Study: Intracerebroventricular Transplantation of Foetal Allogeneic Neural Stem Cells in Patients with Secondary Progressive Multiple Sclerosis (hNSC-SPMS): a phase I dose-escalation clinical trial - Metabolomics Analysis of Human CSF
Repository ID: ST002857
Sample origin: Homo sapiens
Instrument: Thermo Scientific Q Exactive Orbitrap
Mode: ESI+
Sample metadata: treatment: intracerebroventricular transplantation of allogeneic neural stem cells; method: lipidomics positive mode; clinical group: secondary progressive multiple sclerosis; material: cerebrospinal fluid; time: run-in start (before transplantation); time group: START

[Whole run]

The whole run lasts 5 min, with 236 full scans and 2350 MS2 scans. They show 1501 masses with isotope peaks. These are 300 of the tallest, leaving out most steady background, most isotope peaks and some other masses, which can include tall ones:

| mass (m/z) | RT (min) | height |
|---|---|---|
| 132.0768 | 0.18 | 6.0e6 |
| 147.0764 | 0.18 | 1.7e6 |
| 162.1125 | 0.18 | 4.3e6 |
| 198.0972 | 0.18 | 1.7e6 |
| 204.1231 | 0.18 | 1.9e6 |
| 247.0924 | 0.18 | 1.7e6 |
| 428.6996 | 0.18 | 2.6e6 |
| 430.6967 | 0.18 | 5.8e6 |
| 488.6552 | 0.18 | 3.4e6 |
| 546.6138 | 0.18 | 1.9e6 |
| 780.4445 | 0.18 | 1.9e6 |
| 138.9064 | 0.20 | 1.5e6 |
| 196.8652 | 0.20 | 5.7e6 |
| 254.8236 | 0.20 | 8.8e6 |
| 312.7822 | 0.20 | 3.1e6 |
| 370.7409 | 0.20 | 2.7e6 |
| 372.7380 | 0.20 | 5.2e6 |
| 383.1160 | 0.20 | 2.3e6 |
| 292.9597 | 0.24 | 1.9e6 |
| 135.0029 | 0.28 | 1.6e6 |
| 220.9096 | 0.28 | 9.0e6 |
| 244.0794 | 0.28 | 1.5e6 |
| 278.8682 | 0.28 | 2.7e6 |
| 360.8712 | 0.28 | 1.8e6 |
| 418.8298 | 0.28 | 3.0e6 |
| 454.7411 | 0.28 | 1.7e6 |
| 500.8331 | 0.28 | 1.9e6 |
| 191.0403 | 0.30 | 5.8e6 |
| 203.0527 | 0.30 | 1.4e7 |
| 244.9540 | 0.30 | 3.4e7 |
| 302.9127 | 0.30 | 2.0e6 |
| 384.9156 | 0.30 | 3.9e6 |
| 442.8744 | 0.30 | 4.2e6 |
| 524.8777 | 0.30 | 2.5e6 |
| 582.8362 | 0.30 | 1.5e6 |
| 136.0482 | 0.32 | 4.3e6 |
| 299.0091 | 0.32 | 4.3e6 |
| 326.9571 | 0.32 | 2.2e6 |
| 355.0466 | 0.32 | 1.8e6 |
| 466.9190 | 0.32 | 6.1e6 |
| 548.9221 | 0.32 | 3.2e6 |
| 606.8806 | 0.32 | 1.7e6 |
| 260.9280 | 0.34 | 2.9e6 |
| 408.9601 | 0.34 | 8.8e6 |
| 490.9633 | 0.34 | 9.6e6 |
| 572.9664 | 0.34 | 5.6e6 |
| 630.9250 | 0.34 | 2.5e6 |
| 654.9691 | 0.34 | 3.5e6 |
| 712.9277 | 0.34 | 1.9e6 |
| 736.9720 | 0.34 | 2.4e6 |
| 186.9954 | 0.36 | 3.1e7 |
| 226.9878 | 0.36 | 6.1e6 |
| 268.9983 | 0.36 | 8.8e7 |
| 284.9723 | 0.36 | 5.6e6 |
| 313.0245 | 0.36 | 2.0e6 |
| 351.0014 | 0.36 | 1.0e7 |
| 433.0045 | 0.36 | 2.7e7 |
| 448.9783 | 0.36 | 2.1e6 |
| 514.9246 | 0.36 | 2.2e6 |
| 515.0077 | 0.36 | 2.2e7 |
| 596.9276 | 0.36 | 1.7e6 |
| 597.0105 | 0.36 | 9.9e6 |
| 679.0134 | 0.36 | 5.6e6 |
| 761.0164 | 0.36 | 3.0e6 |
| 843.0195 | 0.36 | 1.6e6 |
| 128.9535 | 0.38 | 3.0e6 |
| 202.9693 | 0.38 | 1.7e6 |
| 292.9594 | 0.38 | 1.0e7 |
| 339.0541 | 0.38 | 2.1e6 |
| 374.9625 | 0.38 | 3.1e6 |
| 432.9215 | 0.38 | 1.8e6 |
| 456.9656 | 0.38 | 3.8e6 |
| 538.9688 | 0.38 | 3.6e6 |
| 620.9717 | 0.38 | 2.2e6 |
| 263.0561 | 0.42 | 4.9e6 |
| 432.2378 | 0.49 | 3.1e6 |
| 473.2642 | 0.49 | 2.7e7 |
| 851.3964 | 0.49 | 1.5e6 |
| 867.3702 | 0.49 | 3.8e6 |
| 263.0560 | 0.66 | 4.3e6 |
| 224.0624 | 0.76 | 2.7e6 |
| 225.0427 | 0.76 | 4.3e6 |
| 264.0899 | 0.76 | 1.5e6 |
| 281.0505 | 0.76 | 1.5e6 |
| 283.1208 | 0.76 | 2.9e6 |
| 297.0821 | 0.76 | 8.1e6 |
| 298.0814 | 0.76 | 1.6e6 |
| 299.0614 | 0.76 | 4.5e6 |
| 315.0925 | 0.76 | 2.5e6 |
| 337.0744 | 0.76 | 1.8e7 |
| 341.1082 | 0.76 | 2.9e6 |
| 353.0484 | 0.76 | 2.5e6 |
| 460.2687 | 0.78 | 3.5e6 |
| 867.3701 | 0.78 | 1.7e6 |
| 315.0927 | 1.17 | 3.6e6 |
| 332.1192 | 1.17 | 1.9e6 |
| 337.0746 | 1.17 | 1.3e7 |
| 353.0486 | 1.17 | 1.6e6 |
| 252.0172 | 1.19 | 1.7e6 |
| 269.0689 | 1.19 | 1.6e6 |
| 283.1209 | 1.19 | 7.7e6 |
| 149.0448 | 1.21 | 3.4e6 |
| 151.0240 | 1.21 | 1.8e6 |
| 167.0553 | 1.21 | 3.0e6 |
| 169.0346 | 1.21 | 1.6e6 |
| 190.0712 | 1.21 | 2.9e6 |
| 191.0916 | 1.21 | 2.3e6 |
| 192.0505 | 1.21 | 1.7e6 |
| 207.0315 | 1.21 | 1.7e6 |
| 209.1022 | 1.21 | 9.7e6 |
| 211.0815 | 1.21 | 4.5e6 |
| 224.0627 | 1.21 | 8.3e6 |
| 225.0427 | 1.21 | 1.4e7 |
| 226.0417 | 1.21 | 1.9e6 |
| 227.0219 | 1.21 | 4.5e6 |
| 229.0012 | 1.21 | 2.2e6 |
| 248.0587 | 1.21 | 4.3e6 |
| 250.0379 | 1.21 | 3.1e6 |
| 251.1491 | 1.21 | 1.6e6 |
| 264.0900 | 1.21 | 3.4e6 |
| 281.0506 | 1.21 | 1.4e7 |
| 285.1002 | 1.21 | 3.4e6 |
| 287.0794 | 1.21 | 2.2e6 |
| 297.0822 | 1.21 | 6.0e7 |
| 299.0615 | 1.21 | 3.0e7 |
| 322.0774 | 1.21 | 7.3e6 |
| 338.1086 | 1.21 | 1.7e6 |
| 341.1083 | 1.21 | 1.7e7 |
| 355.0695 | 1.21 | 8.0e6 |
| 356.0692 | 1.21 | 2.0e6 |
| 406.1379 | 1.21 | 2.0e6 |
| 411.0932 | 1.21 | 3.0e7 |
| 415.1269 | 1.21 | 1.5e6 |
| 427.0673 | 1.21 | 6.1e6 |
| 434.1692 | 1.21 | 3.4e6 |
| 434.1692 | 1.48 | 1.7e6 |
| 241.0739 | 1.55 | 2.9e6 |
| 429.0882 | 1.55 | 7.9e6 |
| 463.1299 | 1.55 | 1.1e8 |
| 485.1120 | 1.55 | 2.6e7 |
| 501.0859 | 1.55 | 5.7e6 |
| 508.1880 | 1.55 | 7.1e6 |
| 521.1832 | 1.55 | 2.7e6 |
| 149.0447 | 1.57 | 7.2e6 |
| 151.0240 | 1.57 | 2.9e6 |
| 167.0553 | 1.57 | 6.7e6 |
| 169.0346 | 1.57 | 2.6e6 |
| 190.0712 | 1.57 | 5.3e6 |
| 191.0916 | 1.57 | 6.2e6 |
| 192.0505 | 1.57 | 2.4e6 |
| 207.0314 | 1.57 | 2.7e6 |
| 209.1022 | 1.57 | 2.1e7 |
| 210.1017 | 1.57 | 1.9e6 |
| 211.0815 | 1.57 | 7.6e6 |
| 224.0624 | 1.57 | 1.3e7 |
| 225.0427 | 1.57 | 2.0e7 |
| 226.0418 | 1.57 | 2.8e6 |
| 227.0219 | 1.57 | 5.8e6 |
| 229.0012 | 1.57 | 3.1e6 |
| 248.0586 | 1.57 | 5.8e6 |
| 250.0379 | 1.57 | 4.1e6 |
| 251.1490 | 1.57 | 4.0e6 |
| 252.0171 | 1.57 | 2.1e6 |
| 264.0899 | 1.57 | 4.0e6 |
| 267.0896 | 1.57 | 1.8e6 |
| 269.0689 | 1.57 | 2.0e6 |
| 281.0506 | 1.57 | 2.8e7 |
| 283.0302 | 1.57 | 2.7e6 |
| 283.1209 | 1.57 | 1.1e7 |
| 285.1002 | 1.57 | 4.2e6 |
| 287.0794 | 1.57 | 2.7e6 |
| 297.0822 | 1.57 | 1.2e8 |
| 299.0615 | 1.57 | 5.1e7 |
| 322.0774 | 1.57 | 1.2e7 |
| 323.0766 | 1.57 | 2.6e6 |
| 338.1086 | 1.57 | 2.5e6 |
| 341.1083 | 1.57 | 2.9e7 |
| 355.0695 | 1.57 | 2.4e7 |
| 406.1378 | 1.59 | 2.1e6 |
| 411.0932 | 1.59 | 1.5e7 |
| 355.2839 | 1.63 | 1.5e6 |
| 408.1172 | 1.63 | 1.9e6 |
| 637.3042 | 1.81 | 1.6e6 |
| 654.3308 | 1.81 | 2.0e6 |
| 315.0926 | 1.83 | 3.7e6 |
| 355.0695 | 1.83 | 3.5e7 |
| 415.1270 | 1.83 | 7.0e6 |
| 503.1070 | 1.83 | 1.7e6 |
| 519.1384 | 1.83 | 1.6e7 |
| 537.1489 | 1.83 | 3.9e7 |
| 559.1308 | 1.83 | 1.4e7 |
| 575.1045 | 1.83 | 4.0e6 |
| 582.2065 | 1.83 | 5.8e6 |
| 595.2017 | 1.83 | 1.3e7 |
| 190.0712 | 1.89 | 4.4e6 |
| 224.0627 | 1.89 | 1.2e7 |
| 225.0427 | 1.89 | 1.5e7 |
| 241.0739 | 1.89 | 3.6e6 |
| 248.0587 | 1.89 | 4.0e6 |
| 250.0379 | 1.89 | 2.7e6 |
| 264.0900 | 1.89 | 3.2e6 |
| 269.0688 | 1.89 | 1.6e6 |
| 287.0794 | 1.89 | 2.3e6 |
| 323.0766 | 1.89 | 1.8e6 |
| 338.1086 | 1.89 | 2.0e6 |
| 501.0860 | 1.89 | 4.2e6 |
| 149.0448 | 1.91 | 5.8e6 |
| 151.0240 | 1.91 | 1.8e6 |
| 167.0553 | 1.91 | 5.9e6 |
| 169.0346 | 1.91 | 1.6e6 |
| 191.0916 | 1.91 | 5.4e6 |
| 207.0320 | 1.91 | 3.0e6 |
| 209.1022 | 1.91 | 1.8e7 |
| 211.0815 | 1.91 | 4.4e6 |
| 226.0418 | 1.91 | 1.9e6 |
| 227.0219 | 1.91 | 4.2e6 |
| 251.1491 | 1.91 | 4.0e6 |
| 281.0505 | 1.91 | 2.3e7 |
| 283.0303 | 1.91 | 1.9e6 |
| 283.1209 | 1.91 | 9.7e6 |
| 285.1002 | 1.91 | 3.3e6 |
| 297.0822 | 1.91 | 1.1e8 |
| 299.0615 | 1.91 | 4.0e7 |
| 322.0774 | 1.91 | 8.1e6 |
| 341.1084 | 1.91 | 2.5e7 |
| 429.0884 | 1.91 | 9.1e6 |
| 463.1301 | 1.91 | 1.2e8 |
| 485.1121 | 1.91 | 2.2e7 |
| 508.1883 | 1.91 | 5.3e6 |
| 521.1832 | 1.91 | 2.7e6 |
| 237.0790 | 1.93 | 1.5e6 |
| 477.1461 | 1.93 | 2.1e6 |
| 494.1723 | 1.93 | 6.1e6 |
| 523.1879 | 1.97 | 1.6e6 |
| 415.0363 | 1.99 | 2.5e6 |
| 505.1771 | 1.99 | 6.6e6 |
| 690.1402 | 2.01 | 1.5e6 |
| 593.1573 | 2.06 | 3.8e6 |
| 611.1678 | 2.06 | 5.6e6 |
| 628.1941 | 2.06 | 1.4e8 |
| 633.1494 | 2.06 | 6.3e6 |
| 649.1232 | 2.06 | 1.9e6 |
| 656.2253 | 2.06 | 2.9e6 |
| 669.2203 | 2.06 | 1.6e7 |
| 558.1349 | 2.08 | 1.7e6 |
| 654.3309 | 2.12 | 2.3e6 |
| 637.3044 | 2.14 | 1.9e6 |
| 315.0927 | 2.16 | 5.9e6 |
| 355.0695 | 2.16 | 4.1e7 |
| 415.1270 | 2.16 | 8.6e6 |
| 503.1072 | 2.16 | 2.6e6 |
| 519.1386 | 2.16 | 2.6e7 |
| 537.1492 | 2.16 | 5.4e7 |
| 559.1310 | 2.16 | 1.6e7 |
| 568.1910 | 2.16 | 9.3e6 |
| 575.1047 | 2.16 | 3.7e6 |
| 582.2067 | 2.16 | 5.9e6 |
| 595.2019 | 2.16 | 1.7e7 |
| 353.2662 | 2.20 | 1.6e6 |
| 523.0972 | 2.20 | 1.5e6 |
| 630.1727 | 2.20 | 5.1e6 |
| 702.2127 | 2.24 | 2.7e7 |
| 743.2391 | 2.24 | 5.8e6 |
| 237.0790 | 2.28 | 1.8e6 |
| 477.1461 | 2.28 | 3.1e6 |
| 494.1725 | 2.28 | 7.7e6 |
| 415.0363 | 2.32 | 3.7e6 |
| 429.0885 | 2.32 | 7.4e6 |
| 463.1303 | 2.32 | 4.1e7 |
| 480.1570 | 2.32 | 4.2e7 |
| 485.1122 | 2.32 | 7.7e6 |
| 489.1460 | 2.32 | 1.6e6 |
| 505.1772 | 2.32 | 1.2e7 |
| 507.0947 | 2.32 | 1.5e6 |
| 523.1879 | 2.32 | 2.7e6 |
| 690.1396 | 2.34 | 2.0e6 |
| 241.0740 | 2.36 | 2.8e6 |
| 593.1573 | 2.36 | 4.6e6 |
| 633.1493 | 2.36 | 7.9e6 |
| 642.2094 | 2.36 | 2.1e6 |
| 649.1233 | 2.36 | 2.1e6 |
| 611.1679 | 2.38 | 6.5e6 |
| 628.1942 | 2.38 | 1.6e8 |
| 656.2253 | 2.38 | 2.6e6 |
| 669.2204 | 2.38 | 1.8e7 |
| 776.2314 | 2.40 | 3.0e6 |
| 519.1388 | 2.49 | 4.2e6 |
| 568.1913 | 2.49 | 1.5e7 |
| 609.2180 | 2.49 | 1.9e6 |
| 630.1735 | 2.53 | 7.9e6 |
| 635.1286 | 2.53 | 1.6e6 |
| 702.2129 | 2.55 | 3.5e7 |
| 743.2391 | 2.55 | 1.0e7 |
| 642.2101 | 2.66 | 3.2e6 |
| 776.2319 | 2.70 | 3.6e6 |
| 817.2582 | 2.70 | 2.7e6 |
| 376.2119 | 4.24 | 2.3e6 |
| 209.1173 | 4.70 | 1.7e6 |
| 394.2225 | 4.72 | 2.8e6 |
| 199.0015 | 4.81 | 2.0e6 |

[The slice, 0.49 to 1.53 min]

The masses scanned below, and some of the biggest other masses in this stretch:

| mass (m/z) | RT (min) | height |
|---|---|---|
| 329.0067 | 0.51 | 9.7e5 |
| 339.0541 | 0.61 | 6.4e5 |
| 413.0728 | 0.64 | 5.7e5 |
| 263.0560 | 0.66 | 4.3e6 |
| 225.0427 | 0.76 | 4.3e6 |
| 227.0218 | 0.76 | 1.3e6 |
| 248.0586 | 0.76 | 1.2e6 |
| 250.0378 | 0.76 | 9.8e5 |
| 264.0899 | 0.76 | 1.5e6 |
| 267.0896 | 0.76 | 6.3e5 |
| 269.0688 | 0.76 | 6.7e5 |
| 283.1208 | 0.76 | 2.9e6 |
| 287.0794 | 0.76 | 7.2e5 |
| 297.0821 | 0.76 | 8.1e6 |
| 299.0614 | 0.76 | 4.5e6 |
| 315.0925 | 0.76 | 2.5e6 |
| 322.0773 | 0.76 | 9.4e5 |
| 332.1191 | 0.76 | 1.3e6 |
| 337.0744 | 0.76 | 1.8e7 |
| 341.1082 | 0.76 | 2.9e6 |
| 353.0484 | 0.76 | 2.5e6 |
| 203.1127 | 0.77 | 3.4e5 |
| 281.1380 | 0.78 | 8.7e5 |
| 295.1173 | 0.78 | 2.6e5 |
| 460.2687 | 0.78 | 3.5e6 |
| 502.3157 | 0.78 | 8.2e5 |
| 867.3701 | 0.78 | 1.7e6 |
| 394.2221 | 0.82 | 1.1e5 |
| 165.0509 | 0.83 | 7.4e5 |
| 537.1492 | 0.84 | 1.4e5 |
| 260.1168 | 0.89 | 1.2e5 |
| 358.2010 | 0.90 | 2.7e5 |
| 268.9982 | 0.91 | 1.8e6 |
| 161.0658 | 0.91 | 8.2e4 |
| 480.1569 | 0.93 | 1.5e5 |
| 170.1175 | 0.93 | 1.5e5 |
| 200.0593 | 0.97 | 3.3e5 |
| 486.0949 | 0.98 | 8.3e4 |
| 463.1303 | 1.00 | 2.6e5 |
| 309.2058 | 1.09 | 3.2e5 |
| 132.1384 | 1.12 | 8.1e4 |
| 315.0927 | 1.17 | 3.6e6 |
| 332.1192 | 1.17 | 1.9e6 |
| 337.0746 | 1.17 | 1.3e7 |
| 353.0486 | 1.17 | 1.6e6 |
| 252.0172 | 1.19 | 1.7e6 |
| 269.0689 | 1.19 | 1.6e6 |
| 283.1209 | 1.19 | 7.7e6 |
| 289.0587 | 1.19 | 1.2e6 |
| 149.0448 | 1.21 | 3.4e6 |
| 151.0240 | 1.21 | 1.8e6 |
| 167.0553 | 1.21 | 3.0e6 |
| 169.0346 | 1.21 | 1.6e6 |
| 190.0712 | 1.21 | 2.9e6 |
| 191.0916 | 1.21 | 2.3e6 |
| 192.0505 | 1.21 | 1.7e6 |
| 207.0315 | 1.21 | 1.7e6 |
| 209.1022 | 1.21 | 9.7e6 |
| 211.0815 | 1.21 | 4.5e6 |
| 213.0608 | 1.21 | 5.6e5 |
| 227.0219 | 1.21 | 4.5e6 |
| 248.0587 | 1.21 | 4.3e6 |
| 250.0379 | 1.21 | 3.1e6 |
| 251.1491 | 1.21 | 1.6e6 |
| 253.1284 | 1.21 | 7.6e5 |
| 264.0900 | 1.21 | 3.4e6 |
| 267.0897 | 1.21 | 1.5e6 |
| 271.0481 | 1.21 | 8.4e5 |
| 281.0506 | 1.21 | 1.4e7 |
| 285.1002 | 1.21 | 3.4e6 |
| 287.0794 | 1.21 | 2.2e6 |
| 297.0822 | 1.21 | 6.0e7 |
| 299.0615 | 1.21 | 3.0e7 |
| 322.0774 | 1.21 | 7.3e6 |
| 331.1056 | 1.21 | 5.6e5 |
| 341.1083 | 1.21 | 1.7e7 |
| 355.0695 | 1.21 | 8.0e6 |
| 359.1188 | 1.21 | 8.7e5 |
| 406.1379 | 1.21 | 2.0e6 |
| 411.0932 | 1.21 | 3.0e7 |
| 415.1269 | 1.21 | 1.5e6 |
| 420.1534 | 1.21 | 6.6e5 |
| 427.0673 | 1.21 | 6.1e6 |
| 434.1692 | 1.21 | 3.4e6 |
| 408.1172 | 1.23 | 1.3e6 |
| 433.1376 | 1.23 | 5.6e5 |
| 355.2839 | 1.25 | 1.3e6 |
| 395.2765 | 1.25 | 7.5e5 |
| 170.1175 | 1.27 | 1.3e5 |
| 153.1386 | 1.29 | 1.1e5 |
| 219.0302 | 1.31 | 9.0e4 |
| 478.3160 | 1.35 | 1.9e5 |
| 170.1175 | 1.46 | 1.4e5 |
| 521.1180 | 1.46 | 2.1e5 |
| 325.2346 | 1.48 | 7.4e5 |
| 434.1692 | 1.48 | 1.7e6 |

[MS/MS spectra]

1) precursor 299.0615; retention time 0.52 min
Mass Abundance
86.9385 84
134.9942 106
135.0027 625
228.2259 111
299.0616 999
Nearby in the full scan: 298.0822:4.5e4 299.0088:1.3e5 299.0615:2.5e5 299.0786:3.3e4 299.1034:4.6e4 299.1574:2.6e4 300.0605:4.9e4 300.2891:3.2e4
Best ion formula, uncertain: C12H16N2O3PS+. A better scan would help confirm this. Estimated probability 0.71. The spectrum may be mixed.

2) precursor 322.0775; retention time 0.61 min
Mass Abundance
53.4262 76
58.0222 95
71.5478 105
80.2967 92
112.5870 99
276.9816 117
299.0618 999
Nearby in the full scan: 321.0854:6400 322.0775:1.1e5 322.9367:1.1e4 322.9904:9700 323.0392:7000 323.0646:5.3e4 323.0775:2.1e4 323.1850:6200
Likely siloxane background ion. A better scan would help confirm this. Estimated probability 0.93.

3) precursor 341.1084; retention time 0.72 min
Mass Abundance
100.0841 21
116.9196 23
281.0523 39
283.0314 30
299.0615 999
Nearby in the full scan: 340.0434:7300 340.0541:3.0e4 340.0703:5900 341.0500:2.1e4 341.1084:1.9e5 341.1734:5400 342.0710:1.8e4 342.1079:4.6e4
Likely siloxane background ion. Estimated probability 0.95.

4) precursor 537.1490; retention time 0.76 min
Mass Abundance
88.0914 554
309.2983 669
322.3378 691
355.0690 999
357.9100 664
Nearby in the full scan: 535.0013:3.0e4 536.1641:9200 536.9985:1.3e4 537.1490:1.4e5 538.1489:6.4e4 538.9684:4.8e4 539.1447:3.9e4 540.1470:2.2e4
Likely siloxane background ion. A better scan would help confirm this. Estimated probability 0.93.

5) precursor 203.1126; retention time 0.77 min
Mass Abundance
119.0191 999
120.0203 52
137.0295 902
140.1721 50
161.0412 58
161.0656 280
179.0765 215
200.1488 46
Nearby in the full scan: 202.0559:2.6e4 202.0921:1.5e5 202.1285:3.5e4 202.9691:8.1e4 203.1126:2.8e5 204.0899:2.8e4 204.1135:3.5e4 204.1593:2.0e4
Probably not a sample metabolite as such: magnesium adduct ion, MgC8H19O4+. Estimated probability 0.80.

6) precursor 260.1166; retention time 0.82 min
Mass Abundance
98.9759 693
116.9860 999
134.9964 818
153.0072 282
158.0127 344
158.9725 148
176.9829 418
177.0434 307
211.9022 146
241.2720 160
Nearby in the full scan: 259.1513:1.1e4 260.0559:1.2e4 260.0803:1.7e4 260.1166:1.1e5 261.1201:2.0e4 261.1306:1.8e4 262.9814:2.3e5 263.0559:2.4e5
Probably not a sample metabolite as such: calcium adduct ion, CaC10H22NO4+. Estimated probability 0.93.

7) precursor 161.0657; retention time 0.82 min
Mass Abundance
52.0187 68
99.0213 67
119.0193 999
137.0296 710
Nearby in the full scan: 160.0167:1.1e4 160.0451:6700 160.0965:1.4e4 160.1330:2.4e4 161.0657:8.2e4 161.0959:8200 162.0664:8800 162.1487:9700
Probably not a sample metabolite as such: magnesium adduct ion, MgC5H13O4+. Estimated probability 0.81.

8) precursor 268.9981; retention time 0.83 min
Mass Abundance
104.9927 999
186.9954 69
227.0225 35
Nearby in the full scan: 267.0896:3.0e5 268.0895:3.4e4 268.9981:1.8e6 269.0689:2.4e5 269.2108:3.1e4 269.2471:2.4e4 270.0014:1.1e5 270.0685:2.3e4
Probably not a sample metabolite as such: salt cluster ion, C6H9O6Na4+. A better scan would help confirm this. Estimated probability 0.95.

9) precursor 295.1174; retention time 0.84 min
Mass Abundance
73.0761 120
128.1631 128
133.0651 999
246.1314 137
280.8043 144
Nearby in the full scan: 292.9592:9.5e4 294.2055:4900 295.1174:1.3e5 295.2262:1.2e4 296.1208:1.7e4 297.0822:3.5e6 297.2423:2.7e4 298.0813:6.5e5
Best ion formula, uncertain: C15H19O6+. A better scan would help confirm this. Estimated probability 0.90.
Assigned peaks:
- 133.0651 = C9H9O+ (loss of C6H10O5)

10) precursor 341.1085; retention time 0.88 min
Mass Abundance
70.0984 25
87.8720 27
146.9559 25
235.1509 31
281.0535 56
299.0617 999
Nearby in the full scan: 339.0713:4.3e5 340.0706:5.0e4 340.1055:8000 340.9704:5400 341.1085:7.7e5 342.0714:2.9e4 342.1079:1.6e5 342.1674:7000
Likely siloxane background ion. A better scan would help confirm this. Estimated probability 0.93.

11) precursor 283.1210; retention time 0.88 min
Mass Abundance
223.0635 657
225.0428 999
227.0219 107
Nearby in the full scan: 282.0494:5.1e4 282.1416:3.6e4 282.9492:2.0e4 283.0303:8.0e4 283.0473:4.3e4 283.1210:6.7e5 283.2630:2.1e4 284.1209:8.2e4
Likely siloxane background ion. Estimated probability 0.95.

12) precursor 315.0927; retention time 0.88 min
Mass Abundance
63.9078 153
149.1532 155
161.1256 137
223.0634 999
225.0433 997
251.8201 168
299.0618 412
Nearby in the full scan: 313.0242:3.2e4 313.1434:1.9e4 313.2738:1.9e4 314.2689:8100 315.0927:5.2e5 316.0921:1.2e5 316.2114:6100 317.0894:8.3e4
Likely siloxane background ion. Estimated probability 0.95.

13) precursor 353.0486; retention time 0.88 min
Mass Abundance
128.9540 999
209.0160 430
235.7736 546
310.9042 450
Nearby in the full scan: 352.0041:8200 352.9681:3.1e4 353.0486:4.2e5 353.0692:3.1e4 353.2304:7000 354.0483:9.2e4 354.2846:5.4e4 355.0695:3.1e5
Likely inorganic or metal-containing ion. Estimated probability 0.65.

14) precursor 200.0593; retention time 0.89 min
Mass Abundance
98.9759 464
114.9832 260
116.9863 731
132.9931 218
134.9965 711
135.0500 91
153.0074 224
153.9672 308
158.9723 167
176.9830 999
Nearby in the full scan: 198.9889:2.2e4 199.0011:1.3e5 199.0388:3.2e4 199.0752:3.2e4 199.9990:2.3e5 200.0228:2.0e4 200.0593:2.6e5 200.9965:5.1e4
Probably not a sample metabolite as such: calcium adduct ion, CaC8H13N2Na+. Estimated probability 0.68. The spectrum may be mixed.

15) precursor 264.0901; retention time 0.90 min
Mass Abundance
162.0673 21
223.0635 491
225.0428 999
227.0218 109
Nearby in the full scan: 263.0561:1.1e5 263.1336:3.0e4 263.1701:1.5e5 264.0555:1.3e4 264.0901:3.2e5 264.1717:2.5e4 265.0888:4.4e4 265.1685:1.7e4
Likely siloxane background ion. Estimated probability 0.95.

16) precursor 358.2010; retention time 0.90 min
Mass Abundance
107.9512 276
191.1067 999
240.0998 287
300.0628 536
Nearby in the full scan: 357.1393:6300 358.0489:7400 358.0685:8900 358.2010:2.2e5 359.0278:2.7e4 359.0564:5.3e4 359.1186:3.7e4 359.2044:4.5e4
Best ion formula, uncertain: C21H28NO4+.

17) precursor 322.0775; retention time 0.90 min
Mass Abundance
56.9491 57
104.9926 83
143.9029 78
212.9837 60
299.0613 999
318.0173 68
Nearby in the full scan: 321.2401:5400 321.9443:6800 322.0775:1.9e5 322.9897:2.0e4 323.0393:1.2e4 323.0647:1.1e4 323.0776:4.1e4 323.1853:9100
Likely siloxane background ion. A better scan would help confirm this. Estimated probability 0.93.

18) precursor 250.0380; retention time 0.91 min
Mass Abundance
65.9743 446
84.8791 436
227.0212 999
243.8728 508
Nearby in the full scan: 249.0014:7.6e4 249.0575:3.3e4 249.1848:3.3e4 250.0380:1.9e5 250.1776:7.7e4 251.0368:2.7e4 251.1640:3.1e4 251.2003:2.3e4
Likely inorganic or metal-containing ion. Estimated probability 0.65.

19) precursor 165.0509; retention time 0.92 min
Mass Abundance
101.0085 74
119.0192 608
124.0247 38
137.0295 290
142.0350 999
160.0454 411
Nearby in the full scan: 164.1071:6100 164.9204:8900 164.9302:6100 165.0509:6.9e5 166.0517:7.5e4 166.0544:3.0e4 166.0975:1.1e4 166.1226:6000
Probably not a sample metabolite as such: magnesium adduct ion, MgC6H9N2O2+. Estimated probability 0.76.

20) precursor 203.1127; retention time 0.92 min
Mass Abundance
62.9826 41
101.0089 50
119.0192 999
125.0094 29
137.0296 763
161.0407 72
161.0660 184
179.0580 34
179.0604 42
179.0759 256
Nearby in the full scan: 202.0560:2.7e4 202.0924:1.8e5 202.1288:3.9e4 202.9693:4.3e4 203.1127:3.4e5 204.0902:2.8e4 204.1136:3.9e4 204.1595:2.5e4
Probably not a sample metabolite as such: magnesium adduct ion, MgC8H19O4+. Estimated probability 0.80.

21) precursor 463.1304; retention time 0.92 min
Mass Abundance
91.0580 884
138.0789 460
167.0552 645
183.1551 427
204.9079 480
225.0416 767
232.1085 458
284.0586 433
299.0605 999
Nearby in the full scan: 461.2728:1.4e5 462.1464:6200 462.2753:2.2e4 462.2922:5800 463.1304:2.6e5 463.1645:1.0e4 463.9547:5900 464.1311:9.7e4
Likely siloxane background ion. Estimated probability 0.87.

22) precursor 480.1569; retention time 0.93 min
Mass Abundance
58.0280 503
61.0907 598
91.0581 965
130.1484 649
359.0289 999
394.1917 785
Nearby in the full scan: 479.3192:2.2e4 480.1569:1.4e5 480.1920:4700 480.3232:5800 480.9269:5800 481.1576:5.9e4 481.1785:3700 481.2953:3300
Best ion formula, uncertain: C23H25F3N3O3S+. A better scan would help confirm this. Estimated probability 0.72.
Assigned peaks:
- 58.0280 = C2H4NO+
- 91.0581 = C4H11S+
- 394.1917 = C23H25FN3O2+ (loss of F2OS)

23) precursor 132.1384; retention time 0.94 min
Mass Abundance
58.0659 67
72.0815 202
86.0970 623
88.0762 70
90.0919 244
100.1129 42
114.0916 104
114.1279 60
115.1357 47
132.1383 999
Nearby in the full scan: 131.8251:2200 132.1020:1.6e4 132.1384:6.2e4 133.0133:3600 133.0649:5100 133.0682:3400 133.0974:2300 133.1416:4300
Ion C7H18NO+, likely [M+H]+ of C7H17NO; structure open. Estimated probability 0.78. Likely class: Organonitrogen compounds.
Assigned peaks:
- 58.0659 = C3H8N+ (loss of C4H10O)
- 72.0815 = C4H10N+ (loss of C3H8O)
- 86.0970 = C5H12N+ (loss of C2H6O)
- 88.0762 = C4H10NO+ (loss of C3H8)
- 90.0919 = C4H12NO+ (loss of C3H6)
- 100.1129 = C6H14N+ (loss of CH4O)
- 114.1279 = C7H16N+ (loss of H2O)
- 132.1383 = C7H18NO+ precursor
Possible structures for C7H17NO [M+H]+ (probability):
- 0.13 N-methyl-N-propylpropan-1-amine oxide, CCC[N+](C)([O-])CCC (in silico)
- 0.87 not listed

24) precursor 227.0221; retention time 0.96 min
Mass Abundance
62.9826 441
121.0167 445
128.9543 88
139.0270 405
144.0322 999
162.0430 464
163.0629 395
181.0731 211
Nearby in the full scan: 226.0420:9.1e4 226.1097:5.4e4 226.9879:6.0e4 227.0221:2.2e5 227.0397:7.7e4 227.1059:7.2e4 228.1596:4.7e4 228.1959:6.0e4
Tentative formulas, best first: C9H8ClN2O3+ 0.31. The spectrum may be mixed.

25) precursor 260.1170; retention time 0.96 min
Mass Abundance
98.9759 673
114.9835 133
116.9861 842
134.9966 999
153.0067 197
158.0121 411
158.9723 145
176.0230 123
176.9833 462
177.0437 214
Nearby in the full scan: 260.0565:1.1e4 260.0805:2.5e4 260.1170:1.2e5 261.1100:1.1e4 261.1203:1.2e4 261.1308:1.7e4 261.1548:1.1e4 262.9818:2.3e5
Probably not a sample metabolite as such: calcium adduct ion, CaC10H22NO4+. Estimated probability 0.93.

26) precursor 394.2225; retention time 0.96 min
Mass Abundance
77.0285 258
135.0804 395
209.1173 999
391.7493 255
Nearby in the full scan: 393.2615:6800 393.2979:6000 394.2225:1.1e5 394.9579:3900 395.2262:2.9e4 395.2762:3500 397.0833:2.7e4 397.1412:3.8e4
[M+NH4]+ of C21H28O6, probably Bisphenol A bis(2,3-dihydroxypropyl) ether, CC(C)(c1ccc(OCC(O)CO)cc1)c1ccc(OCC(O)CO)cc1. Estimated probability 0.89. Likely class: Benzene and substituted derivatives.
Assigned peaks:
- 135.0804 = C9H11O+
- 209.1173 = C12H17O3+ (piece *C(C)(C)c1ccc(OCC(O)CO)cc1)
Possible structures for C21H28O6 [M+NH4]+ (probability):
- 0.89 Bisphenol A bis(2,3-dihydroxypropyl) ether, CC(C)(c1ccc(OCC(O)CO)cc1)c1ccc(OCC(O)CO)cc1
- 0.11 not listed

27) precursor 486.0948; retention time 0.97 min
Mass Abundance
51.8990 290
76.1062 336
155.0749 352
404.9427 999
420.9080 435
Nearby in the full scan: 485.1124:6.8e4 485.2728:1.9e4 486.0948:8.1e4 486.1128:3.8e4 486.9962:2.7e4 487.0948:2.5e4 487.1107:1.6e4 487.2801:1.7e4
Likely inorganic or metal-containing ion. Estimated probability 0.65.

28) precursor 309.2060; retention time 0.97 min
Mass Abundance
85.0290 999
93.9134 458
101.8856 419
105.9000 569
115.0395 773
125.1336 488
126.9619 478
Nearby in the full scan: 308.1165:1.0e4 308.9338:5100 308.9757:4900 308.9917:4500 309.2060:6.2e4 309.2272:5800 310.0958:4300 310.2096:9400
Best ion formula, uncertain: C18H29O4+. Estimated probability 0.75.
Assigned peaks:
- 85.0290 = C4H5O2+
- 115.0395 = C5H7O3+ (loss of C13H22O)
- 125.1336 = C9H17+ (loss of C9H12O4)

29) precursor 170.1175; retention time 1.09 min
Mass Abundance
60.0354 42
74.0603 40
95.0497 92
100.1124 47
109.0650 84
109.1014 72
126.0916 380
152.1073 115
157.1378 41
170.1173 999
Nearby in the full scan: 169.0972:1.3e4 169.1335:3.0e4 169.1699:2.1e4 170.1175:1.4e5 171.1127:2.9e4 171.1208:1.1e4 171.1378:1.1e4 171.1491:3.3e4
Composition C9H16NO2+; not identified further. Estimated probability 0.99.
Assigned peaks:
- 74.0603 = C3H8NO+ (loss of C6H8O)
- 95.0497 = C6H7O+ (loss of C3H9NO)
- 100.1124 = C6H14N+ (loss of C3H2O2)
- 109.0650 = C7H9O+ (loss of C2H7NO)
- 109.1014 = C8H13+ (loss of CH3NO2)
- 126.0916 = C7H12NO+ (loss of C2H4O)
- 152.1073 = C9H14NO+ (loss of H2O)
- 170.1173 = C9H16NO2+ precursor

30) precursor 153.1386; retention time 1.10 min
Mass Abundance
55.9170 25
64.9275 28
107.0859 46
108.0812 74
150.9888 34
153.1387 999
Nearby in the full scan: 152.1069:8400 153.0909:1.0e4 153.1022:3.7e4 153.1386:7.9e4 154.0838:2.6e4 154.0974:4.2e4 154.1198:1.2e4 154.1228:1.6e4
Composition C9H17N2+; not identified further. Estimated probability 0.97.
Assigned peaks:
- 107.0859 = C8H11+ (loss of CH6N2)
- 108.0812 = C7H10N+ (loss of C2H7N)
- 153.1387 = C9H17N2+ precursor

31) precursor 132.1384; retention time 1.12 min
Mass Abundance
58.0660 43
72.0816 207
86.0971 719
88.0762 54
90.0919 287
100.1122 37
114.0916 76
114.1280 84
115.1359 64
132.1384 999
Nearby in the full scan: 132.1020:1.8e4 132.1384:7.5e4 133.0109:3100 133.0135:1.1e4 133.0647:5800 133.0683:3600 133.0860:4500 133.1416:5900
Ion C7H18NO+, likely [M+H]+ of C7H17NO; structure open. Estimated probability 0.79. Likely class: Organonitrogen compounds.
Assigned peaks:
- 58.0660 = C3H8N+ (loss of C4H10O)
- 72.0816 = C4H10N+ (loss of C3H8O)
- 86.0971 = C5H12N+ (loss of C2H6O)
- 88.0762 = C4H10NO+ (loss of C3H8)
- 90.0919 = C4H12NO+ (loss of C3H6)
- 100.1122 = C6H14N+ (loss of CH4O)
- 114.1280 = C7H16N+ (loss of H2O)
- 132.1384 = C7H18NO+ precursor
Possible structures for C7H17NO [M+H]+ (probability):
- 0.13 N-methyl-N-propylpropan-1-amine oxide, CCC[N+](C)([O-])CCC (in silico)
- 0.87 not listed

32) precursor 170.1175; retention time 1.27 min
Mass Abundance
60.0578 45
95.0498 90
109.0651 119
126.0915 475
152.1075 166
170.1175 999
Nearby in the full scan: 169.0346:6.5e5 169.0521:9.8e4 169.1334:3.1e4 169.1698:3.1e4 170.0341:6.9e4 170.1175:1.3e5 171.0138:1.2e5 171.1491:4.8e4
Composition C9H16NO2+; not identified further. Estimated probability 0.99.
Assigned peaks:
- 95.0498 = C6H7O+ (loss of C3H9NO)
- 109.0651 = C7H9O+ (loss of C2H7NO)
- 126.0915 = C7H12NO+ (loss of C2H4O)
- 152.1075 = C9H14NO+ (loss of H2O)
- 170.1175 = C9H16NO2+ precursor

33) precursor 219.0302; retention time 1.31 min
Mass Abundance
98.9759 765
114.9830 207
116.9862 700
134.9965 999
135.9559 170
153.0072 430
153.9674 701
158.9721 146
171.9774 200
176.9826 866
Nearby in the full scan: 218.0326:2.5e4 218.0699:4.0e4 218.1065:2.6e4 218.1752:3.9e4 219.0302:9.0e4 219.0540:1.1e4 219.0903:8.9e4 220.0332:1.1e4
Likely inorganic or metal-containing ion. Estimated probability 0.80. The spectrum may be mixed.

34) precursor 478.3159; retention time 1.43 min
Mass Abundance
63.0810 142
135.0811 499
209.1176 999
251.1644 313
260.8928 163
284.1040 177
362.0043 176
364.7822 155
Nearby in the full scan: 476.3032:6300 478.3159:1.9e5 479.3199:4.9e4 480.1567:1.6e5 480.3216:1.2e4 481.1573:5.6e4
Tentatively CC(C)OCC(O)COc1ccc(C(C)(C)c2ccc(OCC(O)COC(C)C)cc2)cc1 (C27H40O6, [M+NH4]+). Estimated probability 0.57.
Assigned peaks:
- 135.0811 = C9H11O+
- 209.1176 = C12H17O3+
- 251.1644 = C15H23O3+
Possible structures for C27H40O6 [M+NH4]+ (probability):
- 0.57 CC(C)OCC(O)COc1ccc(C(C)(C)c2ccc(OCC(O)COC(C)C)cc2)cc1
- 0.43 not listed

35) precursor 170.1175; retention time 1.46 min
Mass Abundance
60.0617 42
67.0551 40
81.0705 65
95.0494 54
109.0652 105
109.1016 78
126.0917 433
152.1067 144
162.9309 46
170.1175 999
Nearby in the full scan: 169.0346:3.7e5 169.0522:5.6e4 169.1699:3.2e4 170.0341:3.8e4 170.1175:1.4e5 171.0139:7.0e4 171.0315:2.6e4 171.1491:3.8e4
Composition C9H16NO2+; not identified further. Estimated probability 0.99.
Assigned peaks:
- 67.0551 = C5H7+ (loss of C4H9NO2)
- 81.0705 = C6H9+ (loss of C3H7NO2)
- 95.0494 = C6H7O+ (loss of C3H9NO)
- 109.0652 = C7H9O+ (loss of C2H7NO)
- 109.1016 = C8H13+ (loss of CH3NO2)
- 126.0917 = C7H12NO+ (loss of C2H4O)
- 152.1067 = C9H14NO+ (loss of H2O)
- 170.1175 = C9H16NO2+ precursor

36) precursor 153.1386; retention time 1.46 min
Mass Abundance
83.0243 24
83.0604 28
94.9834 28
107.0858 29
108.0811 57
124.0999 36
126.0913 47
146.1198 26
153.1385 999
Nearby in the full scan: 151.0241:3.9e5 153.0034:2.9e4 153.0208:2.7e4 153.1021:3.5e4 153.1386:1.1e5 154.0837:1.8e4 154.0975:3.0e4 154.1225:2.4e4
Composition C9H17N2+; not identified further. Estimated probability 0.90.
Assigned peaks:
- 83.0604 = C4H7N2+ (loss of C5H10)
- 107.0858 = C8H11+ (loss of CH6N2)
- 108.0811 = C7H10N+ (loss of C2H7N)
- 153.1385 = C9H17N2+ precursor

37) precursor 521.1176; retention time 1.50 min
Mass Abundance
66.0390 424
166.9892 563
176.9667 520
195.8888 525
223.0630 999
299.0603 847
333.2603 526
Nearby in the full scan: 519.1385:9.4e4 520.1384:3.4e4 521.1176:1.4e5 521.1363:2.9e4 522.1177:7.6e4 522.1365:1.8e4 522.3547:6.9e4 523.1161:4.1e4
Likely siloxane background ion. A better scan would help confirm this. Estimated probability 0.93.

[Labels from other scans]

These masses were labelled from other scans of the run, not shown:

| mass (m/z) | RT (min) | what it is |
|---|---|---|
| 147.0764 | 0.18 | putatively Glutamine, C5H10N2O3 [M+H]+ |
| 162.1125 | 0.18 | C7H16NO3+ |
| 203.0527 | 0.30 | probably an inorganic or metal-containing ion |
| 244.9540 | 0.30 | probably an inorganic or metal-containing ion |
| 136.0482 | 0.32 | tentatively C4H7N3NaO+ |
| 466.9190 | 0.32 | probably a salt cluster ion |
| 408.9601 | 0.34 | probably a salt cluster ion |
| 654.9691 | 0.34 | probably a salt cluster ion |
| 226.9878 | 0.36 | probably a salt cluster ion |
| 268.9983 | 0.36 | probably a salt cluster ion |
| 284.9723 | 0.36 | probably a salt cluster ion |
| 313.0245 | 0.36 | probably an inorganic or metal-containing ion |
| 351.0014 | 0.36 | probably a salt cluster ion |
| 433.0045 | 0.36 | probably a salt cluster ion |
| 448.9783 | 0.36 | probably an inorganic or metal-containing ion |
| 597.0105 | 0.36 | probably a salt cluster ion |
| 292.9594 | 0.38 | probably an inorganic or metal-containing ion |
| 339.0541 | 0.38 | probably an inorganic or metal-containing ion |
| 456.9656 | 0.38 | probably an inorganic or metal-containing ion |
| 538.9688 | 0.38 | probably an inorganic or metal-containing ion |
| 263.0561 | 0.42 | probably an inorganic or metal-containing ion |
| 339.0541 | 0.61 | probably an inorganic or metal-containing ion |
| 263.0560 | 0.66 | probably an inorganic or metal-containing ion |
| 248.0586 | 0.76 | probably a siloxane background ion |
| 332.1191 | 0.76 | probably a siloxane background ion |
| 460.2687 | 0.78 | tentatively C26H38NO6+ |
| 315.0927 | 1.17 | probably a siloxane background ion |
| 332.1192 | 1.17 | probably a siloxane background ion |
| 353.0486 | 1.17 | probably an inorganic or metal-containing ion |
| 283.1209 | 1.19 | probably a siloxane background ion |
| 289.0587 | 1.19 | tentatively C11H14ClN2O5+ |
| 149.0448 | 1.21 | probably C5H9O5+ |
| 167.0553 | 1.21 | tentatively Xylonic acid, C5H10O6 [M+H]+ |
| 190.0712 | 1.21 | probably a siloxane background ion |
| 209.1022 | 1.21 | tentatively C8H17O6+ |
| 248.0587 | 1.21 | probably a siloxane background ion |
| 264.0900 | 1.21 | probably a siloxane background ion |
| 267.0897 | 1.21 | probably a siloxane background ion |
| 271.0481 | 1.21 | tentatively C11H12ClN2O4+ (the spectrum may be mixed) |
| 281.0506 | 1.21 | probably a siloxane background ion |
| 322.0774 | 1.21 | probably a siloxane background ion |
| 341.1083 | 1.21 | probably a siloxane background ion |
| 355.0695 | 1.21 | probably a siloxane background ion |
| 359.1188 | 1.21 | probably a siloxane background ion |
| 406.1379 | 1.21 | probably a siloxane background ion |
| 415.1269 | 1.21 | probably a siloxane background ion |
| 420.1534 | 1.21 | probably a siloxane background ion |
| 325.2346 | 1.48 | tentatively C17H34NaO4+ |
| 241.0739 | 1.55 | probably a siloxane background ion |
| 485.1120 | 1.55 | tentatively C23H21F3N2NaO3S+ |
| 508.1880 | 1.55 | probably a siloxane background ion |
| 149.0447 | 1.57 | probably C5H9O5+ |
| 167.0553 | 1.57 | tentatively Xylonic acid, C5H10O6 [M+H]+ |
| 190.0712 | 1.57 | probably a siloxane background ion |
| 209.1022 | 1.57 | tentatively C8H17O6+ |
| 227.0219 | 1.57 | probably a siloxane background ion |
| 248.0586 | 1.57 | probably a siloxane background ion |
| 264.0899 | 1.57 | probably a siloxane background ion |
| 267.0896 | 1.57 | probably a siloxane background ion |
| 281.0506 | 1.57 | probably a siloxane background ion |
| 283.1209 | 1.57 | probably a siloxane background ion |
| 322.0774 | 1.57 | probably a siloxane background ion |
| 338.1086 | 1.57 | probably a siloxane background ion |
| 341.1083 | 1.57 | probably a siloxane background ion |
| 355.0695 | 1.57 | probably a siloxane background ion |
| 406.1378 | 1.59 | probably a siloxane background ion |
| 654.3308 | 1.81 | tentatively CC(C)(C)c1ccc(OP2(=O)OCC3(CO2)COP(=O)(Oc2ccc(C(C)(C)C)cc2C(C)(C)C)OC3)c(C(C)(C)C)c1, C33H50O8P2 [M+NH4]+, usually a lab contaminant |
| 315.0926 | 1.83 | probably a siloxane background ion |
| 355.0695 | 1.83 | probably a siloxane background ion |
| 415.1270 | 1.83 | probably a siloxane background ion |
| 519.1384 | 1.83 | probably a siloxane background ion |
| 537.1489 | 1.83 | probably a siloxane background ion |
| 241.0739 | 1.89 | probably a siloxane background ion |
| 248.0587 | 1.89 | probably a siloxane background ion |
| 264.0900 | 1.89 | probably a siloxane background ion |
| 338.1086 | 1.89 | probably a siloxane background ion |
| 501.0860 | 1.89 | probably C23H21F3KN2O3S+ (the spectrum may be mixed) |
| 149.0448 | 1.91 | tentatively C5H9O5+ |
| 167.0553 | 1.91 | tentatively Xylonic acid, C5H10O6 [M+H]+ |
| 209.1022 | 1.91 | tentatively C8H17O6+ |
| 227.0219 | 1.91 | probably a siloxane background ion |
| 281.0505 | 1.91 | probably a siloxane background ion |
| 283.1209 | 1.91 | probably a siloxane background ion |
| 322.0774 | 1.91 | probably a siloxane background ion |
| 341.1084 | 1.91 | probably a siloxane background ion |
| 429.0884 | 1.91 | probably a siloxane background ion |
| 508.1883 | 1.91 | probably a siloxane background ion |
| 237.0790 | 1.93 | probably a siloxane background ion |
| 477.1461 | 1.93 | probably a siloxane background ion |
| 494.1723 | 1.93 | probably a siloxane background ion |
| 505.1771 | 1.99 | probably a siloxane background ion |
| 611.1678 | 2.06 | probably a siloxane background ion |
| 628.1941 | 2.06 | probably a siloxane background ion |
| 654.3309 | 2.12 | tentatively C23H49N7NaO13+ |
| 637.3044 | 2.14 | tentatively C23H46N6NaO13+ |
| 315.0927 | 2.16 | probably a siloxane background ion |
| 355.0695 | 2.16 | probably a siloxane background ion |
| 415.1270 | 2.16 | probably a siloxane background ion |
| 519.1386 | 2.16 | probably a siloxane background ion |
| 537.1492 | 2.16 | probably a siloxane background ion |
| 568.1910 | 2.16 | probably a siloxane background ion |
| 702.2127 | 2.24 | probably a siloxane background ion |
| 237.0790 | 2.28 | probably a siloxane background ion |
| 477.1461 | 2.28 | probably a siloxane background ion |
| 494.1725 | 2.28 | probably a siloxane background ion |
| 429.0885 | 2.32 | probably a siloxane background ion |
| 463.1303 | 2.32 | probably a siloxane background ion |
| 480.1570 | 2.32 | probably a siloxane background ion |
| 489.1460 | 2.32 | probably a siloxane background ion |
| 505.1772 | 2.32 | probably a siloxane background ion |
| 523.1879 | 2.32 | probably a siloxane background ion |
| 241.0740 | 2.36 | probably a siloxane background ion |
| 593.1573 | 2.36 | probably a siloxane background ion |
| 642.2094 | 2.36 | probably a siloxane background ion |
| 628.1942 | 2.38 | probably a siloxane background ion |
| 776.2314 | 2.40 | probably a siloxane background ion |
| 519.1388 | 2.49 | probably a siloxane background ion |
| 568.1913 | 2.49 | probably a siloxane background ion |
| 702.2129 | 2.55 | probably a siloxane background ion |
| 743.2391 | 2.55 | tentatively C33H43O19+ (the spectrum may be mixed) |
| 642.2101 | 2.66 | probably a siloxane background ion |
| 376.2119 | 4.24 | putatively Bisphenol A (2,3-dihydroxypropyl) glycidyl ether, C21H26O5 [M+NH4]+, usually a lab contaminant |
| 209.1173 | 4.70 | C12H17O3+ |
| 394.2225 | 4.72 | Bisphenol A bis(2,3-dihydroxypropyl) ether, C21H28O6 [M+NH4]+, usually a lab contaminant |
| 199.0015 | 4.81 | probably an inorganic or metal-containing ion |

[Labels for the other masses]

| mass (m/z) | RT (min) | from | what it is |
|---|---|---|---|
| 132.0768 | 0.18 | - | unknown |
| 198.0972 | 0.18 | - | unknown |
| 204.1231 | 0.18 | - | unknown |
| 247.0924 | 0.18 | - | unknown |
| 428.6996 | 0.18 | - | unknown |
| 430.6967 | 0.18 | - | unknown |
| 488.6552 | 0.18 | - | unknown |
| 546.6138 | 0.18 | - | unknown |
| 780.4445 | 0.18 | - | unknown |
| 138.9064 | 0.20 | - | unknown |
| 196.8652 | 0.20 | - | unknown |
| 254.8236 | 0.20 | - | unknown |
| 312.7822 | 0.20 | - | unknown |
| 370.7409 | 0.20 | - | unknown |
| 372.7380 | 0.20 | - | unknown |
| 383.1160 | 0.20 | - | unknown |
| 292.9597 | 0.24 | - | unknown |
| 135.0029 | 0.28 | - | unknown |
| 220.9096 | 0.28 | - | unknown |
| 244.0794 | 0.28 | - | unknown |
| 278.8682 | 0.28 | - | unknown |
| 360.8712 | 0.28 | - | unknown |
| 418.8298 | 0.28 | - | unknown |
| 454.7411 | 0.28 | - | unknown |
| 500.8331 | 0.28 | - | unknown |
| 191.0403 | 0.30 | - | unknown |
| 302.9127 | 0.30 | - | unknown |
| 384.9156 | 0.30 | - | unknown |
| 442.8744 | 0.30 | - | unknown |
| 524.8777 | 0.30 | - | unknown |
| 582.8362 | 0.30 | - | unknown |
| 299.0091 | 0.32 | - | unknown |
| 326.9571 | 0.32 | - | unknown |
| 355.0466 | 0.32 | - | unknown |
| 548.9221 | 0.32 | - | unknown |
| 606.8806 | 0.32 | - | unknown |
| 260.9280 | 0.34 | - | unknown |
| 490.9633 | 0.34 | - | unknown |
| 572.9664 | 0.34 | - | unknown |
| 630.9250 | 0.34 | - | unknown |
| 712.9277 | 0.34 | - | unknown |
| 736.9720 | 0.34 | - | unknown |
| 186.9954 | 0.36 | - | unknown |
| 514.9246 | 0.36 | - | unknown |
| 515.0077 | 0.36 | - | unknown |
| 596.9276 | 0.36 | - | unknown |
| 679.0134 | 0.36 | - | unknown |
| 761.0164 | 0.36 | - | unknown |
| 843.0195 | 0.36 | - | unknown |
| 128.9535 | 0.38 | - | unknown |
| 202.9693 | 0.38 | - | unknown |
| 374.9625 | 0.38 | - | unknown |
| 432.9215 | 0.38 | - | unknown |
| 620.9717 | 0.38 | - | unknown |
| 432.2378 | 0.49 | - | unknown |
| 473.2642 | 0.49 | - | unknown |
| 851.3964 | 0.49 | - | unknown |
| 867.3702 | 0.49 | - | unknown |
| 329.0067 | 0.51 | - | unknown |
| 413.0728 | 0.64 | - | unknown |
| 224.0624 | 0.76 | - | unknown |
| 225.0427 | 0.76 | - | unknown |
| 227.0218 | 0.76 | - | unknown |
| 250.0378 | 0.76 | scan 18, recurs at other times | probably an inorganic or metal-containing ion (perhaps background, or a peak's tail) |
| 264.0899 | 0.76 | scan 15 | probably a siloxane background ion |
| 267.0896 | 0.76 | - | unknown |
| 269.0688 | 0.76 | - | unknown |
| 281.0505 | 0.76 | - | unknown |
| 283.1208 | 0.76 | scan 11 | probably a siloxane background ion |
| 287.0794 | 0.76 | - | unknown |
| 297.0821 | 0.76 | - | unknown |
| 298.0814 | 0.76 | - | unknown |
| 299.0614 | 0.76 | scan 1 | tentatively C12H16N2O3PS+ (the spectrum may be mixed) |
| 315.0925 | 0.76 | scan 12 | probably a siloxane background ion |
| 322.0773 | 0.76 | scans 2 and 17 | probably a siloxane background ion |
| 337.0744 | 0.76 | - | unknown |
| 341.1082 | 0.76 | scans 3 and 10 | probably a siloxane background ion |
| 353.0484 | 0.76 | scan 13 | probably an inorganic or metal-containing ion |
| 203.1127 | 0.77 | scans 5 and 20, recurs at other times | probably a magnesium adduct ion (perhaps background, or a peak's tail) |
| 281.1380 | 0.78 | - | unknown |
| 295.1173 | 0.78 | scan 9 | tentatively C15H19O6+ |
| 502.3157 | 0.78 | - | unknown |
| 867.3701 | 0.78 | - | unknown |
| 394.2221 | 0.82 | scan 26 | likely Bisphenol A bis(2,3-dihydroxypropyl) ether, C21H28O6 [M+NH4]+, usually a lab contaminant |
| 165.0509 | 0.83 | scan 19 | probably a magnesium adduct ion |
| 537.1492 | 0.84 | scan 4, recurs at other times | probably a siloxane background ion (perhaps background, or a peak's tail) |
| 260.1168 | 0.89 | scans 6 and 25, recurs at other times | probably a calcium adduct ion (perhaps background, or a peak's tail) |
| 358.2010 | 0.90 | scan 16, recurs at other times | tentatively C21H28NO4+ (perhaps background, or a peak's tail) |
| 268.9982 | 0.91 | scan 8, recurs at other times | probably a salt cluster ion (perhaps background, or a peak's tail) |
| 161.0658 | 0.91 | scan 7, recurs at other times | probably a magnesium adduct ion (perhaps background, or a peak's tail) |
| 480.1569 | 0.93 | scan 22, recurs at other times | tentatively C23H25F3N3O3S+ (perhaps background, or a peak's tail) |
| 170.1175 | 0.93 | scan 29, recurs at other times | C9H16NO2+ (perhaps background, or a peak's tail) |
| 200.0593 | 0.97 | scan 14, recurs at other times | probably a calcium adduct ion (perhaps background, or a peak's tail) |
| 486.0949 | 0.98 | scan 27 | probably an inorganic or metal-containing ion |
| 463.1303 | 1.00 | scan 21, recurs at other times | probably a siloxane background ion (perhaps background, or a peak's tail) |
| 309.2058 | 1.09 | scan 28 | tentatively C18H29O4+ |
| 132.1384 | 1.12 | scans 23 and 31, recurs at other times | probably C7H17NO [M+H]+ (perhaps background, or a peak's tail) |
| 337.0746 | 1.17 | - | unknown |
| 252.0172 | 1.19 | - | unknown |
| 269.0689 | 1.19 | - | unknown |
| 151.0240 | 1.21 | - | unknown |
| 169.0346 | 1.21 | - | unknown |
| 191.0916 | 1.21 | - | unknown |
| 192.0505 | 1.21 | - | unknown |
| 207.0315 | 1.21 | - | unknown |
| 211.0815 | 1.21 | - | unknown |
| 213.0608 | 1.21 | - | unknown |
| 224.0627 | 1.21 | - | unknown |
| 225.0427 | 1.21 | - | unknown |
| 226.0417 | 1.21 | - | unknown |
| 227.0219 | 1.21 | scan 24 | unknown |
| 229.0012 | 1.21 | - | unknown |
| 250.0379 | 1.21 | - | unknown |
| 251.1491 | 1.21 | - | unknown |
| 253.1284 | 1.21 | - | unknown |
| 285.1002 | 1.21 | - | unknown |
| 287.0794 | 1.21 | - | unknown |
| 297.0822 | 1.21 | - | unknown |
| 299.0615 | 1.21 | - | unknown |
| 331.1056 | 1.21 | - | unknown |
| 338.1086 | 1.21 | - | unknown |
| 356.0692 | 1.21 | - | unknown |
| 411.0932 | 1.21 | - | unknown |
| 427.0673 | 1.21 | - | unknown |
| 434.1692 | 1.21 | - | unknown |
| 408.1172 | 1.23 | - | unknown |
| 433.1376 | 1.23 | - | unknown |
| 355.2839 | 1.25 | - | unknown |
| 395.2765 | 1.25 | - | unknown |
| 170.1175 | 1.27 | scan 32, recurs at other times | C9H16NO2+ (perhaps background, or a peak's tail) |
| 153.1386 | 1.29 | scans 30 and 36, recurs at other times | C9H17N2+ (perhaps background, or a peak's tail) |
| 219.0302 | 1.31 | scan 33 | probably an inorganic or metal-containing ion |
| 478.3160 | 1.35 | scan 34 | tentatively CC(C)OCC(O)COc1ccc(C(C)(C)c2ccc(OCC(O)COC(C)C)cc2)cc1, C27H40O6 [M+NH4]+, usually a lab contaminant |
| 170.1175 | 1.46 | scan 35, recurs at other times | C9H16NO2+ (perhaps background, or a peak's tail) |
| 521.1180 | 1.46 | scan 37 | probably a siloxane background ion |
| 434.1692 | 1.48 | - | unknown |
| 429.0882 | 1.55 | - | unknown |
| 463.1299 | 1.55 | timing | probably [M+H]+ of the molecule that gives 485.1120 (tentatively C23H21F3N2O3S) |
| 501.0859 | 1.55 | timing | probably [M+K]+ of the molecule that gives 485.1120 (tentatively C23H21F3N2O3S) |
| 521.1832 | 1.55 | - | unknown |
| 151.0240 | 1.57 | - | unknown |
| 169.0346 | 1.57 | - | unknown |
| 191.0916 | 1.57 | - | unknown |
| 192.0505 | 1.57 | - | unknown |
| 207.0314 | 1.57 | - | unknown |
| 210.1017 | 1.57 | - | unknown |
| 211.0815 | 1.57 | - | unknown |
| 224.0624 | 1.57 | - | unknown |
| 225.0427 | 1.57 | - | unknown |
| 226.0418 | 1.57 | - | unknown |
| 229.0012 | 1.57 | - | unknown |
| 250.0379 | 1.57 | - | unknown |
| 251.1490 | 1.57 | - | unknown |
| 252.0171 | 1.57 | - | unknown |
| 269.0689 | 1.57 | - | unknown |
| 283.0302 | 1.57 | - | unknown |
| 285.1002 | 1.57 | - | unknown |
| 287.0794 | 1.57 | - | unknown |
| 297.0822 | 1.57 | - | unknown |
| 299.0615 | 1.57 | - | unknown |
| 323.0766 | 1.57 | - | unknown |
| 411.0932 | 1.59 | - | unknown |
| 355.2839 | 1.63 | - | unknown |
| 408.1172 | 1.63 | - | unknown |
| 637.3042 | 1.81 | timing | probably [M+H]+ of the molecule that gives 654.3308 (C33H50O8P2), usually a lab contaminant |
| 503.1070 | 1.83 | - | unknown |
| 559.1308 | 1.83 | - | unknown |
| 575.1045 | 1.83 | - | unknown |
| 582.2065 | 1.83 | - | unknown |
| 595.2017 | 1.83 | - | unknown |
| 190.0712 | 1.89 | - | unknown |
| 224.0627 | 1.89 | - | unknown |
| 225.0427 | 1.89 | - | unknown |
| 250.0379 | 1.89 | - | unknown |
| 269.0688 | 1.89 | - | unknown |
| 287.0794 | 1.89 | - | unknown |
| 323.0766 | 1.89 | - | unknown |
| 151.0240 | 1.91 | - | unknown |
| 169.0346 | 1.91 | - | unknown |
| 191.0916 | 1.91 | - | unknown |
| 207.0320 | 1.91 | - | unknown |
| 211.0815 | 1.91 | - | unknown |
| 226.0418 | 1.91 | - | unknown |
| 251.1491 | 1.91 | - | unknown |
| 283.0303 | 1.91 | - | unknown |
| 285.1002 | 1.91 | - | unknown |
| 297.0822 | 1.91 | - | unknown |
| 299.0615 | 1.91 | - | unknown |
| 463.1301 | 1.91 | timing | probably [M+H]+ of the molecule that gives 501.0860 (C23H21F3N2O3S) |
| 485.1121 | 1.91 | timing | probably [M+Na]+ of the molecule that gives 501.0860 (C23H21F3N2O3S) |
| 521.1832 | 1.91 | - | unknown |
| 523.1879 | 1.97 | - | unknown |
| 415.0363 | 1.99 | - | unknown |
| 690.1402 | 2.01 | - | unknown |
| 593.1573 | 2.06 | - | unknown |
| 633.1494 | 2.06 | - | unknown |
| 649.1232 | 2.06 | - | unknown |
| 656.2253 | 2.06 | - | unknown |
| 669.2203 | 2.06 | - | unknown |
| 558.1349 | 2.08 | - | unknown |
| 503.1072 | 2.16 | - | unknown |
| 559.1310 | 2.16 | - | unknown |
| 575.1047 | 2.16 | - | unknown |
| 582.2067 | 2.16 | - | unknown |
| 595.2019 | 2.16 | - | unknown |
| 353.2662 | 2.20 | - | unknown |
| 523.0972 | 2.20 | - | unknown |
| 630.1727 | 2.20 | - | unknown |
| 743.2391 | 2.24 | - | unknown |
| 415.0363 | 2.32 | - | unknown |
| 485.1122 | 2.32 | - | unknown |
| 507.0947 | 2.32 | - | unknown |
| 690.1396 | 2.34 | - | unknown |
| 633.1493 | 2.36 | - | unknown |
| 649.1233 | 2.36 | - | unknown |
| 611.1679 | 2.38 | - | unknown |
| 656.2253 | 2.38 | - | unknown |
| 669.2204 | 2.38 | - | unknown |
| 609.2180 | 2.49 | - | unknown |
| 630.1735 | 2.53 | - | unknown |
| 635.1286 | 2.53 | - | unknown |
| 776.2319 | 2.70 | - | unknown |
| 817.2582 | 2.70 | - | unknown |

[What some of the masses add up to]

- At 1.55 min, 3 masses probably come from one molecule, C23H21F3N2O3S: 485.1120 [M+Na]+, 463.1299 [M+H]+ and 501.0859 [M+K]+.
- At 1.81 min, 2 masses probably come from one molecule, tentatively CC(C)(C)c1ccc(OP2(=O)OCC3(CO2)COP(=O)(Oc2ccc(C(C)(C)C)cc2C(C)(C)C)OC3)c(C(C)(C)C)c1 (C33H50O8P2), usually a lab contaminant: 654.3308 [M+NH4]+ and 637.3042 [M+H]+.
- At 1.89 min, 3 masses probably come from one molecule, C23H21F3N2O3S: 501.0860 [M+K]+, 463.1301 [M+H]+ and 485.1121 [M+Na]+.